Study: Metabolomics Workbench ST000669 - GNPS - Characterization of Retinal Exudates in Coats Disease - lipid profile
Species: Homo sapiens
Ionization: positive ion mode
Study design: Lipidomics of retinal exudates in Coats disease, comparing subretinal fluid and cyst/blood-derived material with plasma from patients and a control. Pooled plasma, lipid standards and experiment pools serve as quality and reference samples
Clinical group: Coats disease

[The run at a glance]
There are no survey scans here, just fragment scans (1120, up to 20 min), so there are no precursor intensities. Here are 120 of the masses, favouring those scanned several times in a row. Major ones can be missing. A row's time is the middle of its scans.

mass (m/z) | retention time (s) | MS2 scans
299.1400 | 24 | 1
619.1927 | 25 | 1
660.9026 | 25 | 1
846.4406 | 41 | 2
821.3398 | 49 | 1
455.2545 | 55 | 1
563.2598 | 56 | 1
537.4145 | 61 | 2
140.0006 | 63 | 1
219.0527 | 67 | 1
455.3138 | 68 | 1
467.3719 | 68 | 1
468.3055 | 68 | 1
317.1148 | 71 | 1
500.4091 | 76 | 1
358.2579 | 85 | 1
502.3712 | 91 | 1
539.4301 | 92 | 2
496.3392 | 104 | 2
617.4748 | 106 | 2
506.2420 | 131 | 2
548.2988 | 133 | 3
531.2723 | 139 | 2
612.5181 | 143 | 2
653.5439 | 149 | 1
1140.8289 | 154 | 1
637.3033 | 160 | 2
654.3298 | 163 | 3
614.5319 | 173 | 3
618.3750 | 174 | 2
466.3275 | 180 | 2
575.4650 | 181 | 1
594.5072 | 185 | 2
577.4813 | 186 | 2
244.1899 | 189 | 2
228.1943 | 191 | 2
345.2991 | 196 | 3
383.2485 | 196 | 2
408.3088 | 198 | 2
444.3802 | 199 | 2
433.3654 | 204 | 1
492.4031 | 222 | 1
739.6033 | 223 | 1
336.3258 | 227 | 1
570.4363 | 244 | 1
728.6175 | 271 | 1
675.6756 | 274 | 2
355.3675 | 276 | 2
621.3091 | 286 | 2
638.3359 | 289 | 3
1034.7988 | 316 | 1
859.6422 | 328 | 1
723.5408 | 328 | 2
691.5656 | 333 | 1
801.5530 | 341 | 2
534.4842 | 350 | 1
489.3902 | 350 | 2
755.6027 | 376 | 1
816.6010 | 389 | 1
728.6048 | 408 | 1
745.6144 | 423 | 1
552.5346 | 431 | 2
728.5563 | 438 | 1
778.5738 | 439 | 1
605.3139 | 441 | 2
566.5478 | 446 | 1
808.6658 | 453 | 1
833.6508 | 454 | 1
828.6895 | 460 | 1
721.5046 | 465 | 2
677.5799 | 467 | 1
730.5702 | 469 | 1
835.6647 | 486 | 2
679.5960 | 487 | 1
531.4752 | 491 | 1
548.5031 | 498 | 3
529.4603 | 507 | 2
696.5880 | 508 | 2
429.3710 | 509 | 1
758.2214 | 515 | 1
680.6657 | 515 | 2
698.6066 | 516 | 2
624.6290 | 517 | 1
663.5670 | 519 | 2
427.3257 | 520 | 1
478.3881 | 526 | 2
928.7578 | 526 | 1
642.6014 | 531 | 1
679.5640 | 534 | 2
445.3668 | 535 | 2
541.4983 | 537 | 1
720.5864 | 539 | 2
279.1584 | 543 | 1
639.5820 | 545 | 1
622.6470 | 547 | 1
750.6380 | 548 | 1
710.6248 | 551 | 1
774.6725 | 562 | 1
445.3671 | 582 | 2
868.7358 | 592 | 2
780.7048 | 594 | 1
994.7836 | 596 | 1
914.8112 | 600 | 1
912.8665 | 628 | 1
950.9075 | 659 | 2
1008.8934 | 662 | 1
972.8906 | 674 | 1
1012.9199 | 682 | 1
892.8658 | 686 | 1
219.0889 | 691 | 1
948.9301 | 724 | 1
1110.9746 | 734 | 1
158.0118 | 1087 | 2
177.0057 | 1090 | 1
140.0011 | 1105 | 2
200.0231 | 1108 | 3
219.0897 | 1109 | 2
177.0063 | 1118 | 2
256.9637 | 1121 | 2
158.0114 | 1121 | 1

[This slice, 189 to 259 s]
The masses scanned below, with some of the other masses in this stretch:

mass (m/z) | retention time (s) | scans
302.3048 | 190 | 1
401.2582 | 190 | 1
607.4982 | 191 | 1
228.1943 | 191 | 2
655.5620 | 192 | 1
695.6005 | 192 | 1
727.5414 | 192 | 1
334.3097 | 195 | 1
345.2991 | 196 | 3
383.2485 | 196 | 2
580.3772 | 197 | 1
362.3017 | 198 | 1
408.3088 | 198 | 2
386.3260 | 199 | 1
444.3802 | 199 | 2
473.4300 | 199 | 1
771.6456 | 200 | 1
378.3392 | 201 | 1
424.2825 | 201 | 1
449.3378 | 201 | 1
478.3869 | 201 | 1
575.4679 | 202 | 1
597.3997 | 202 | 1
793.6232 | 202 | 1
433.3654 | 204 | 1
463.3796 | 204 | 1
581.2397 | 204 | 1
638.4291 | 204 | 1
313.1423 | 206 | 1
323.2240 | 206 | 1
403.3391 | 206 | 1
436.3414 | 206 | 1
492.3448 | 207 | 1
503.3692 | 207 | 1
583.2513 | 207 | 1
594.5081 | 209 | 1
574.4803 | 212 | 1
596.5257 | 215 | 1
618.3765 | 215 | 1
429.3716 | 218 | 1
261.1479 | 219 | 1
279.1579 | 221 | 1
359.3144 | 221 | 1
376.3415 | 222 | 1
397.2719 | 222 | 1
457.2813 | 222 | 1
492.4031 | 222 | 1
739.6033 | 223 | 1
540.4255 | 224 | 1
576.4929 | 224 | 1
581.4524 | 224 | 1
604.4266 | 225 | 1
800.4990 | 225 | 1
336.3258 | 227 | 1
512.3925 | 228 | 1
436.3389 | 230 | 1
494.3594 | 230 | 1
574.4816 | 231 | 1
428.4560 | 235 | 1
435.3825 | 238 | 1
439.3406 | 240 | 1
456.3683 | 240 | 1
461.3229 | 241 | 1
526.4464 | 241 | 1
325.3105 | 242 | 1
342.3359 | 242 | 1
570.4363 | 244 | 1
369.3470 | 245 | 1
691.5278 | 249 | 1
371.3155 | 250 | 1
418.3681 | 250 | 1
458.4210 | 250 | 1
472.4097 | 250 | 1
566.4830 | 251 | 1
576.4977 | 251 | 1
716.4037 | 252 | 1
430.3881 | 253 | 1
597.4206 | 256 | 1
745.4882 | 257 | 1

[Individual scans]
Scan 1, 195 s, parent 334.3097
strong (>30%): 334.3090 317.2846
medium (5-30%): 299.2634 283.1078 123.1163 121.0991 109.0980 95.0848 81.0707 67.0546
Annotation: Ion formula C22H40NO+; adduct and structure open. Confidence 0.99.

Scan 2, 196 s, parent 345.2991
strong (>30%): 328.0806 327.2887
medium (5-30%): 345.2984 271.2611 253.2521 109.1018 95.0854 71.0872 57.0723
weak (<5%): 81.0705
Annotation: Fragment formulas: 327.2887 C20H39O3+, 271.2611 C17H35O2+, 253.2521 C17H33O+, 95.0854 C7H11+. A weak lead: MG 17:0, C20H40O4, [M+H]+. Confidence 0.61.

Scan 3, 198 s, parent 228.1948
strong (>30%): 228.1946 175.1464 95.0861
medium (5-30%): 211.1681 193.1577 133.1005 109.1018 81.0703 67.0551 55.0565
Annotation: Ion formula C13H26NO2+; adduct and structure open. Confidence 1.00.

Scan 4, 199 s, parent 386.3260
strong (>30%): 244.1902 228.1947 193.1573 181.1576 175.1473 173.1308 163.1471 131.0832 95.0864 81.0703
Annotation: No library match. Formula candidates: C22H44NO4+, score 0.78. Under C22H44NO4+: fragment formulas: 244.1902 C13H26NO3+, 228.1947 C13H26NO2+, 193.1573 C13H21O+, 175.1473 C13H19+, 163.1471 C12H19+, 95.0864 C7H11+.

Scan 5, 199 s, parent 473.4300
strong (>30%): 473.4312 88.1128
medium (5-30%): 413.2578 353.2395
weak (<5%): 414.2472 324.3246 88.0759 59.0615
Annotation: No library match. Formula candidates: C27H57N2O4+, score 0.38. Small ions: 88.1128 C5H14N+.

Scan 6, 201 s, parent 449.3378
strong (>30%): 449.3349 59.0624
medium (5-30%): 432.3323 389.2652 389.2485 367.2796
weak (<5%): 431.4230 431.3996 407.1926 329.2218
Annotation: Ion formula probably C26H45N2O4+. This ion alone may not settle the call. Some main peaks are unassigned, so the spectrum may be mixed.

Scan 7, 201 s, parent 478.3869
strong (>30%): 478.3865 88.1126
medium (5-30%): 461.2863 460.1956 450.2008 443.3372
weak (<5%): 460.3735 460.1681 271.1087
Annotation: Ion formula probably C29H52NO4+. This scan alone may not settle the call. Confidence 0.85.

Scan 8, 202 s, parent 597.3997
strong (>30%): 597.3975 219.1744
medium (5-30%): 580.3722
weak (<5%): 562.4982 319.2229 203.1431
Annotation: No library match. Formula candidates: C34H53N4O5+, score 0.37.

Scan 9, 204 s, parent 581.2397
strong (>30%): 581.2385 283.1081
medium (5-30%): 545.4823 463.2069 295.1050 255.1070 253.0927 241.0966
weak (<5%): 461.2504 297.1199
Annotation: Fragment formulas: 297.1199 C12H17N4O5+, 283.1081 C16H15N2O3+, 255.1070 C10H15N4O4+, 253.0927 C10H13N4O4+, 241.0966 C14H13N2O2+. Ion formula probably C33H33N4O6+. Confidence 0.56.

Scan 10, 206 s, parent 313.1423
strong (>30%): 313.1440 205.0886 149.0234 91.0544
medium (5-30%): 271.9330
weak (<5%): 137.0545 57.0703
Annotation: [M+H]+ of C19H20O4; probably Benzyl butyl phthalate, CCCCOC(=O)c1ccccc1C(=O)OCc1ccccc1 or a near isomer. Confidence 0.81. Class: Benzene and substituted derivatives.
Candidates for C19H20O4 [M+H]+, with the chance of each: Benzyl butyl phthalate, CCCCOC(=O)c1ccccc1C(=O)OCc1ccccc1: 0.45; not listed: 0.55

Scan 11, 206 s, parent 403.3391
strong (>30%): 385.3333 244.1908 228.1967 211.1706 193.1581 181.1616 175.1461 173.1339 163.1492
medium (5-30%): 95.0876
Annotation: Ion formula probably C23H47O5+. This scan alone may not settle the call.

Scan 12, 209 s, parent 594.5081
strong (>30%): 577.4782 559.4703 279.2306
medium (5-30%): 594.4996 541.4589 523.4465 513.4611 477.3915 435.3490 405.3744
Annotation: Ion C36H68NO5+, likely [M+NH4]+ of C36H64O5; structure open. Confidence 0.86.

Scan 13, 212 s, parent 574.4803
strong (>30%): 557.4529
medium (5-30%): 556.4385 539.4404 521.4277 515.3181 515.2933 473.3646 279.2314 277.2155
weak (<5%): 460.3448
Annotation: Ion formula C36H64NO4+; adduct and structure open. Confidence 0.99.

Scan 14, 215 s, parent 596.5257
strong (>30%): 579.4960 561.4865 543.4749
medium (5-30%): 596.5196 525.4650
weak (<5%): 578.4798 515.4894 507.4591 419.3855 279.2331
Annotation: Assigned product ions: 579.4960 C36H67O5+, 561.4865 C36H65O4+, 543.4749 C36H63O3+, 525.4650 C36H61O2+. Ion formula probably C36H70NO5+. Confidence 0.76.

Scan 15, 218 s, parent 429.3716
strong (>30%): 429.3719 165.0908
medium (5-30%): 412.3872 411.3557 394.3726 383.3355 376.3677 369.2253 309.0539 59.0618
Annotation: Ion formula probably C29H49O2+.

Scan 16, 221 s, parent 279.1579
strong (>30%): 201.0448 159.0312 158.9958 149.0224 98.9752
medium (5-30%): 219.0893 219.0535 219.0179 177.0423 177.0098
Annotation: Reads as calcium adduct ion (CaC10H27N2O4+). Confidence 0.73.

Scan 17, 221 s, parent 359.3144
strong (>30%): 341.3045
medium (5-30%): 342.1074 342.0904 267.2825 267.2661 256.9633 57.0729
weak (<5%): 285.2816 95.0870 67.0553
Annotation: Ion formula C21H43O4+; adduct and structure open. This scan alone may not settle the call. Confidence 0.96.

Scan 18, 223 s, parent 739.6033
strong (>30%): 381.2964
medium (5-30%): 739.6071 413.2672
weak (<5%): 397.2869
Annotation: Ion formula probably C42H84NaO8+. This scan alone may not settle the call. Confidence 0.79.

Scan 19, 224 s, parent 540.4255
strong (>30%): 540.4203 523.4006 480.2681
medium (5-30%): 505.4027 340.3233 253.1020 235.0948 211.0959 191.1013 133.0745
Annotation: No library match. No confident formula. Precursor loses NH3 to 523.4006.

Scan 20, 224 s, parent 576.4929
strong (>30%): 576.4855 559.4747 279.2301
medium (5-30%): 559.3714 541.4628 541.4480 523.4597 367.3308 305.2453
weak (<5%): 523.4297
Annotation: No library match. Formula candidates: C36H66NO4+, score 0.12.

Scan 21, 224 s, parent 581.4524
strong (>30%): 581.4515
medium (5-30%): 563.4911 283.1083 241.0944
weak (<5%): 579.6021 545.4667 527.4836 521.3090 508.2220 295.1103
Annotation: Ion formula probably C36H62NaO4+. This ion alone may not settle the call.

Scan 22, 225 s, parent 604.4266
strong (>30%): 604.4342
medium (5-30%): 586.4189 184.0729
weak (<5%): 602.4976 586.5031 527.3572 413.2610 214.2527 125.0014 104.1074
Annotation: Likely the lipid LPC 24:2 (C32H62NO7P, [M+H]+). Confidence 0.81.

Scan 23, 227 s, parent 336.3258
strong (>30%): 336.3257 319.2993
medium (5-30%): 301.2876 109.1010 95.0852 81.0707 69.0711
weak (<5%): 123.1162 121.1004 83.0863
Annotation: Assigned ions: 319.2993 C22H39O+, 301.2876 C22H37+, 81.0707 C6H9+. Ion formula C22H42NO+; adduct and structure open. Confidence 0.98.

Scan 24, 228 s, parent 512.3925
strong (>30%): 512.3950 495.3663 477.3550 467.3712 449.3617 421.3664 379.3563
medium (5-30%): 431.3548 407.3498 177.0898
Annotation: Ion C29H54NO6+, likely [M+NH4]+ of C29H50O6; structure open. Confidence 0.88.

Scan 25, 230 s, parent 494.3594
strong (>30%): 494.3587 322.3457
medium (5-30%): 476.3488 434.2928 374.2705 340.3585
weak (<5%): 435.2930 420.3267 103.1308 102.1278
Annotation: Peaks explained: 476.3488 C25H51NO5P+, 340.3585 C22H46NO+, 322.3457 C22H44N+, 102.1278 C6H16N+. Likely the lipid LPE O-20:1 (C25H52NO6P, [M+H]+). Confidence 0.87.

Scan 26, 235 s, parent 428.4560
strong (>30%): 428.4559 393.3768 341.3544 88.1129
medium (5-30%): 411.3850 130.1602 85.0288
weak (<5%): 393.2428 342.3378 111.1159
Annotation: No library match. No confident formula. Small ions: 88.1129 C5H14N+, 85.0288 C4H5O2+.

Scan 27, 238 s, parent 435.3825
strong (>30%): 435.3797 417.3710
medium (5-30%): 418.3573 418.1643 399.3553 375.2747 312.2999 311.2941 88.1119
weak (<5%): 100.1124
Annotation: Ion formula probably C28H51O3+.

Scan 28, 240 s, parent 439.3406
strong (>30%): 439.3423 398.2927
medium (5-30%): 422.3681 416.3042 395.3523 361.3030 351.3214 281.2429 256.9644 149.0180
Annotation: Ion formula C26H47O5+; adduct and structure open. This ion alone may not settle the call.

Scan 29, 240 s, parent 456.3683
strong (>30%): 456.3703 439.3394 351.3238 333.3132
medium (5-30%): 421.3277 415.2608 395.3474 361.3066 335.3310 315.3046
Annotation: Assigned ions: 439.3394 C26H47O5+, 351.3238 C23H43O2+, 333.3132 C23H41O+, 315.3046 C23H39+. Ion C26H50NO5+, likely [M+NH4]+ of C26H46O5; structure open. Confidence 0.97.
Candidates for C26H46O5 [M+NH4]+, with the chance of each: CCCCCCCCCCCCCCCCCC=C1CC(CO)(COC(C)=O)OC1=O: 0.46; not listed: 0.54

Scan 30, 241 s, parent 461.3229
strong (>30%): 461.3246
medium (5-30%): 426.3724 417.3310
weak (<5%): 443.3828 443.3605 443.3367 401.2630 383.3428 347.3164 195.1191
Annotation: Elutes with scan 29, and the two masses fit one molecule, C26H46O5, as [M+NH4]+ there and [M+Na]+ here. That would make the ion C26H46NaO5+.

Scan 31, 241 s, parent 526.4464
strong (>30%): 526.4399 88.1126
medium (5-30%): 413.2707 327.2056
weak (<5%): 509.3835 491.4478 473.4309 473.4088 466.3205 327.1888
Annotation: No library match. Formula candidates: C31H60NO5+, score 0.37. Small ions: 88.1126 C5H14N+.

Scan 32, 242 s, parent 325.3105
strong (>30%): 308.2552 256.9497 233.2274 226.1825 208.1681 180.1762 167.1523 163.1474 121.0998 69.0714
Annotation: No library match. No confident formula.

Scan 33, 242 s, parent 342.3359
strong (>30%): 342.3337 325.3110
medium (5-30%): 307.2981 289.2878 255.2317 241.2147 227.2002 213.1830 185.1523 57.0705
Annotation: Assigned ions: 325.3110 C21H41O2+, 307.2981 C21H39O+, 289.2878 C21H37+. Ion formula C21H44NO2+; adduct and structure open. Confidence 0.98.
Candidates for C21H40O2 [M+NH4]+, with the chance of each: 10-[(1R,2S)-2-octylcyclopropyl]decanoic acid, CCCCCCCCC1CC1CCCCCCCCCC(=O)O: 0.17; CCCCCCC1CC1CCCCCCCCCCCC(=O)O (in silico): 0.07; not listed: 0.76

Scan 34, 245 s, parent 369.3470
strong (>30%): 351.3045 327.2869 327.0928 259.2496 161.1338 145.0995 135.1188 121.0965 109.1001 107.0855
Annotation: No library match. No confident formula. Small ions: 121.0965 C4H13N2O2+, 107.0855 C8H11+.

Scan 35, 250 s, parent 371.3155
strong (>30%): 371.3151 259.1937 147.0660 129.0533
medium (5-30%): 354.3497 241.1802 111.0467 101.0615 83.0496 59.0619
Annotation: Ion formula probably C22H43O4+. This ion alone may not settle the call. Confidence 0.55.

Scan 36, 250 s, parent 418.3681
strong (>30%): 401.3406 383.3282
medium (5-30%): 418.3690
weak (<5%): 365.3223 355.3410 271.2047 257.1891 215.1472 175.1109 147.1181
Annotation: Tentatively 7-Oxocholesterol, CC(C)CCCC(C)C1CCC2C3C(=O)C=C4CC(O)CCC4(C)C3CCC12C (C27H44O2, [M+NH4]+). Confidence 0.52. Class: Steroids and steroid derivatives.
Candidates for C27H44O2 [M+NH4]+, with the chance of each: 7-Oxocholesterol, CC(C)CCCC(C)C1CCC2C3C(=O)C=C4CC(O)CCC4(C)C3CCC12C: 0.52; CC(C)CCCC(C)C1CCC2C3CC(O)C4=CC(=O)CCC4(C)C3CCC12C: 0.11; CC(C)CCCC(C)C1CCC2C3CCC45OC4C(=O)CCC5(C)C3CCC12C: 0.06; CC(C)CCCC(C)C1CCC2C3CC(O)=C4CC5OC5CC4(C)C3CCC12C: 0.03; not listed: 0.28

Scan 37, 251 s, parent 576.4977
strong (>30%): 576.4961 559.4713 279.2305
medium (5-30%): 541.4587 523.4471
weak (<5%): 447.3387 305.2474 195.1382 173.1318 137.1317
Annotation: Ion C36H66NO4+, likely [M+NH4]+ of C36H62O4; structure open. Confidence 0.98. Class: Fatty Acyls.

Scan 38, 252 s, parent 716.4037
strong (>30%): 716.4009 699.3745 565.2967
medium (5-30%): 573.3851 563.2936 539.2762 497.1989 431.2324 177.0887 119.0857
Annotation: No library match. Formula candidates: C42H55FN3O6+, score 0.08. Precursor loses NH3 to 699.3745. Small ions: 119.0857 C9H11+.

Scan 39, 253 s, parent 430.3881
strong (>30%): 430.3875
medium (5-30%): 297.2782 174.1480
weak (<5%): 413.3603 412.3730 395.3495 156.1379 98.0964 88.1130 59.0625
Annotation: Ion formula C25H52NO4+; adduct and structure open. Confidence 1.00. Class: Fatty Acyls.

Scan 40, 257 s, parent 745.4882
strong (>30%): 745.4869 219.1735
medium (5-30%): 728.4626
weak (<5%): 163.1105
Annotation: Tentatively CC(C)(C)c1cc(Cn2c(=O)n(Cc3cc(C(C)(C)C)c(O)c(C(C)(C)C)c3)c(=O)n(Cc3cc(C(C)(C)C)c(O)c(C(C)(C)C)c3)c2=O)ccc1O (C44H61N3O6, [M+NH4]+). Confidence 0.67. Class: Benzene and substituted derivatives.
Candidates for C44H61N3O6 [M+NH4]+, with the chance of each: CC(C)(C)c1cc(Cn2c(=O)n(Cc3cc(C(C)(C)C)c(O)c(C(C)(C)C)c3)c(=O)n(Cc3cc(C(C)(C)C)c(O)c(C(C)(C)C)c3)c2=O)ccc1O: 0.67; not listed: 0.33

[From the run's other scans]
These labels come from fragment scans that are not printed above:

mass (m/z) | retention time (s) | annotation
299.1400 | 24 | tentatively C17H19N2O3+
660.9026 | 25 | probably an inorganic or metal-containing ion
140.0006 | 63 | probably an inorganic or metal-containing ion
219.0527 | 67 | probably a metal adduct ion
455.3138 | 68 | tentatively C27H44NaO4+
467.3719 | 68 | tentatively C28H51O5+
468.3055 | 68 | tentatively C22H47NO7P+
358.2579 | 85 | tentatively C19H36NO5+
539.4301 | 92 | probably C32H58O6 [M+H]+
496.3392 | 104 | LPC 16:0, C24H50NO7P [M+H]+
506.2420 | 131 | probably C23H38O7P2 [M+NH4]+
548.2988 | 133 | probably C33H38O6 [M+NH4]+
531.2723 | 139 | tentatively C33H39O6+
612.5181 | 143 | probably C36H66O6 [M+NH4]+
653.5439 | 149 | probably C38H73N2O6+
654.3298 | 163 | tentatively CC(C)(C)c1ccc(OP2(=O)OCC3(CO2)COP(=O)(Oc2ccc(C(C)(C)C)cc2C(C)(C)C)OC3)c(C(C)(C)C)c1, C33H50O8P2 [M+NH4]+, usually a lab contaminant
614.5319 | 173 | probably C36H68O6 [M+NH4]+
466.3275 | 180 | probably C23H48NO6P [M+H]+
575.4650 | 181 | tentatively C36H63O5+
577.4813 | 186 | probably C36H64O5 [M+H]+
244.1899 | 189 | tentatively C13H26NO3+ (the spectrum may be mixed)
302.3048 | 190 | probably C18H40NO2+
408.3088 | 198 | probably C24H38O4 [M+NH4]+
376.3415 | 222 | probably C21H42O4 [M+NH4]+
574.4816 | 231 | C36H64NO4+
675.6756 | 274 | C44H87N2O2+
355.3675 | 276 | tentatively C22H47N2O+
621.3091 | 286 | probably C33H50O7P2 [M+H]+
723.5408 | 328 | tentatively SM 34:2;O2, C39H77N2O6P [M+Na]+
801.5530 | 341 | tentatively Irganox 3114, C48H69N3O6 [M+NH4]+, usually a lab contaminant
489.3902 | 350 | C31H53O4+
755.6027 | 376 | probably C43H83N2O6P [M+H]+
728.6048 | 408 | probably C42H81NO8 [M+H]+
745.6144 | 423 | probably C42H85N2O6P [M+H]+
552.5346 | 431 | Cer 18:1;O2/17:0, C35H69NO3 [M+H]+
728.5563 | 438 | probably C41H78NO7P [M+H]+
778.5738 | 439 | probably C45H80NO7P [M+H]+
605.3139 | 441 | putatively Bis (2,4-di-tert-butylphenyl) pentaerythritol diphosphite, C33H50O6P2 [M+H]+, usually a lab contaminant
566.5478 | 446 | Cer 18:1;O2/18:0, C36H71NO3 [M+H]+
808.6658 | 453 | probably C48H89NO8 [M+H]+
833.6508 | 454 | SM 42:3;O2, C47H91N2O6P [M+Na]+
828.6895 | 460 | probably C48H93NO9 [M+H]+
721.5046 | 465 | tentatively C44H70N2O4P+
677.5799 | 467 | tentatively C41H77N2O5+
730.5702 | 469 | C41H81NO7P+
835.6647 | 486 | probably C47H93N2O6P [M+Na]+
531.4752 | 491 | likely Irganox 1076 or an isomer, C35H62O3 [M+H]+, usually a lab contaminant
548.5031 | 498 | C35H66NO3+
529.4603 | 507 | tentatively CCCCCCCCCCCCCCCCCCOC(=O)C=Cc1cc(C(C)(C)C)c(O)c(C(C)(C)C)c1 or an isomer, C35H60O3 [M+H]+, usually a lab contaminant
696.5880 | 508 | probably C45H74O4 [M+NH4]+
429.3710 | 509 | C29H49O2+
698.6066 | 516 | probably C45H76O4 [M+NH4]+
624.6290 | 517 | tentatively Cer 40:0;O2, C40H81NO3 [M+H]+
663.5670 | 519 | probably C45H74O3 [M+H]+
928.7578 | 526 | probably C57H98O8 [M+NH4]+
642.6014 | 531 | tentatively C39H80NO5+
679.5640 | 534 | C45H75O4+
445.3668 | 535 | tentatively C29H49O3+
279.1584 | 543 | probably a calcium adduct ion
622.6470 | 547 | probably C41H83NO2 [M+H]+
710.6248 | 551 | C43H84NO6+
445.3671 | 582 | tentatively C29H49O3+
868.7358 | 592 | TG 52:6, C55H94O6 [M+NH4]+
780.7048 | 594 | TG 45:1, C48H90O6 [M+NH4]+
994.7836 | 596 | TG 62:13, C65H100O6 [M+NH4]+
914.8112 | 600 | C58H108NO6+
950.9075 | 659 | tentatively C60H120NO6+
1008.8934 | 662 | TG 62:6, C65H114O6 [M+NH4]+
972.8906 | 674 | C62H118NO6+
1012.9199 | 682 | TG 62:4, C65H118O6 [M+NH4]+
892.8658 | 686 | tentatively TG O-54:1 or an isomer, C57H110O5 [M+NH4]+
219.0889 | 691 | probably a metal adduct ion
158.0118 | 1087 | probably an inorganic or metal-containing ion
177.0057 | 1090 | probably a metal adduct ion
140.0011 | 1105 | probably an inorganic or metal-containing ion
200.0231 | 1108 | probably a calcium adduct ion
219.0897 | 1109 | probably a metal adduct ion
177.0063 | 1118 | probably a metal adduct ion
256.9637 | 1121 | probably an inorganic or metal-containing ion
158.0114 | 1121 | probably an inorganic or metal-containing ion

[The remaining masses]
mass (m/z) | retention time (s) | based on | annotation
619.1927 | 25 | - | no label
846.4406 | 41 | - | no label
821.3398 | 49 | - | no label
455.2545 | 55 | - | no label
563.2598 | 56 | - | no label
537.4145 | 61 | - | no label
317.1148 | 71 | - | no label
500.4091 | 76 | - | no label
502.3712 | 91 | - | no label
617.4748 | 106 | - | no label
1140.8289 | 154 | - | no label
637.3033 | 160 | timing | probably [M+H]+ of the molecule that gives 654.3298 (C33H50O8P2), usually a lab contaminant
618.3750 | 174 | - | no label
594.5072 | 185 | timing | probably [M+NH4]+ of the molecule that gives 577.4813 (C36H64O5)
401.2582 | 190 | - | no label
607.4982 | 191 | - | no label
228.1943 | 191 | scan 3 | C13H26NO2+
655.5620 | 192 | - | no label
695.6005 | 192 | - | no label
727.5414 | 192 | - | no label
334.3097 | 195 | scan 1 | C22H40NO+
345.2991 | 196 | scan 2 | tentatively MG 17:0, C20H40O4 [M+H]+
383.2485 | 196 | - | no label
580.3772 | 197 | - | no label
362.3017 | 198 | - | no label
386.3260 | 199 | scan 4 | no label
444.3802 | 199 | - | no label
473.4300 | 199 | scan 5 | no label
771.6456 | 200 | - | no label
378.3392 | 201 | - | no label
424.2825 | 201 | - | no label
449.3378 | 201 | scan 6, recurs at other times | tentatively C26H45N2O4+ (the spectrum may be mixed) (perhaps background, or a peak's tail)
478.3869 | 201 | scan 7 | tentatively C29H52NO4+
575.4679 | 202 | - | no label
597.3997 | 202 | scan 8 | no label
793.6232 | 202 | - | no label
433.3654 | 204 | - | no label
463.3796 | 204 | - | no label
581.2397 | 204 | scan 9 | tentatively C33H33N4O6+
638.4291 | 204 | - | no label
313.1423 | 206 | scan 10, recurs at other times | likely Benzyl butyl phthalate or an isomer, C19H20O4 [M+H]+, usually a lab contaminant (perhaps background, or a peak's tail)
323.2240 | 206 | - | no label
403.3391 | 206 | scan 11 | tentatively C23H47O5+
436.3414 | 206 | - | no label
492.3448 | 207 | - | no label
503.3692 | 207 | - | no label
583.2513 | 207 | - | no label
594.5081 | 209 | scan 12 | probably C36H64O5 [M+NH4]+
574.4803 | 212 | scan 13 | C36H64NO4+
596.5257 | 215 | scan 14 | tentatively C36H70NO5+
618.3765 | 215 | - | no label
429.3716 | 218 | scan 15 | tentatively C29H49O2+
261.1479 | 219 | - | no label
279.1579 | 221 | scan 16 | probably a calcium adduct ion
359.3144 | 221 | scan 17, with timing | probably [M+H]+ of the molecule that gives 376.3415 (C21H42O4)
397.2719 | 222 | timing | probably [M+K]+ of the molecule that gives 376.3415 (C21H42O4)
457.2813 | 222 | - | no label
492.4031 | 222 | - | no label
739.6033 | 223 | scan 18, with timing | probably [2M+Na]+ of the molecule that gives 376.3415 (C21H42O4)
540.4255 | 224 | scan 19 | no label
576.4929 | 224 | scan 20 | no label
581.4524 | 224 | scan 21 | tentatively C36H62NaO4+
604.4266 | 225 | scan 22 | likely LPC 24:2, C32H62NO7P [M+H]+
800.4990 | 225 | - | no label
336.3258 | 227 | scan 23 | C22H42NO+
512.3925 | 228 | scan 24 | probably C29H50O6 [M+NH4]+
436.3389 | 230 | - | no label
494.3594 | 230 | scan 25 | likely LPE O-20:1, C25H52NO6P [M+H]+
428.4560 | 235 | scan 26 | no label
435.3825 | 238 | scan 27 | tentatively C28H51O3+
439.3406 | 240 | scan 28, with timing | probably [M+H]+ of the molecule that gives 456.3683 (C26H46O5)
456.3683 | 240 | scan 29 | probably C26H46O5 [M+NH4]+
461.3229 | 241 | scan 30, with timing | probably [M+Na]+ of the molecule that gives 456.3683 (C26H46O5)
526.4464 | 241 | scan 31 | no label
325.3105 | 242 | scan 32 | no label
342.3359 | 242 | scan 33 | C21H44NO2+
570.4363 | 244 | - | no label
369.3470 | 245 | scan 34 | no label
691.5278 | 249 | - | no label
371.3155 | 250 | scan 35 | tentatively C22H43O4+
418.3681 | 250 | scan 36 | tentatively 7-Oxocholesterol, C27H44O2 [M+NH4]+
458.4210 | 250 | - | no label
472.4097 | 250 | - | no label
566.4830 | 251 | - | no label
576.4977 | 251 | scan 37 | probably C36H62O4 [M+NH4]+
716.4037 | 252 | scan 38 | no label
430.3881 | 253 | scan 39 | C25H52NO4+
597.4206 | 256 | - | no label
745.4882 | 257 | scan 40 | tentatively CC(C)(C)c1cc(Cn2c(=O)n(Cc3cc(C(C)(C)C)c(O)c(C(C)(C)C)c3)c(=O)n(Cc3cc(C(C)(C)C)c(O)c(C(C)(C)C)c3)c2=O)ccc1O, C44H61N3O6 [M+NH4]+, usually a lab contaminant
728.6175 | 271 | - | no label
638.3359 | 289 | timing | probably [M+NH4]+ of the molecule that gives 621.3091 (C33H50O7P2)
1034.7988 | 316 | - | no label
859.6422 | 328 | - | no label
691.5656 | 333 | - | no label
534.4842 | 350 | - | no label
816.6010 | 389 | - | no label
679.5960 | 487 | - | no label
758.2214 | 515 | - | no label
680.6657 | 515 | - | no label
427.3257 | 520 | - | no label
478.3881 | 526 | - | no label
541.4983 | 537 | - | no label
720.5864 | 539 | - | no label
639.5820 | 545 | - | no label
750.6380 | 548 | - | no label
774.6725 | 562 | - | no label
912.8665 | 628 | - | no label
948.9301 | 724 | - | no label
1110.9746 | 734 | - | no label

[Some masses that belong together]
- At 163 s, 2 masses probably come from one molecule, tentatively CC(C)(C)c1ccc(OP2(=O)OCC3(CO2)COP(=O)(Oc2ccc(C(C)(C)C)cc2C(C)(C)C)OC3)c(C(C)(C)C)c1 (C33H50O8P2), usually a lab contaminant: 654.3298 [M+NH4]+ and 637.3033 [M+H]+.
- At 186 s, 2 masses probably come from one molecule, C36H64O5: 577.4813 [M+H]+ and 594.5072 [M+NH4]+.
- At 222 s, 4 masses probably come from one molecule, C21H42O4: 376.3415 [M+NH4]+, 359.3144 [M+H]+, 397.2719 [M+K]+ and 739.6033 [2M+Na]+.
- At 240 s, 3 masses probably come from one molecule, C26H46O5: 456.3683 [M+NH4]+, 439.3406 [M+H]+ and 461.3229 [M+Na]+.
- At 286 s, 2 masses probably come from one molecule, C33H50O7P2: 621.3091 [M+H]+ and 638.3359 [M+NH4]+.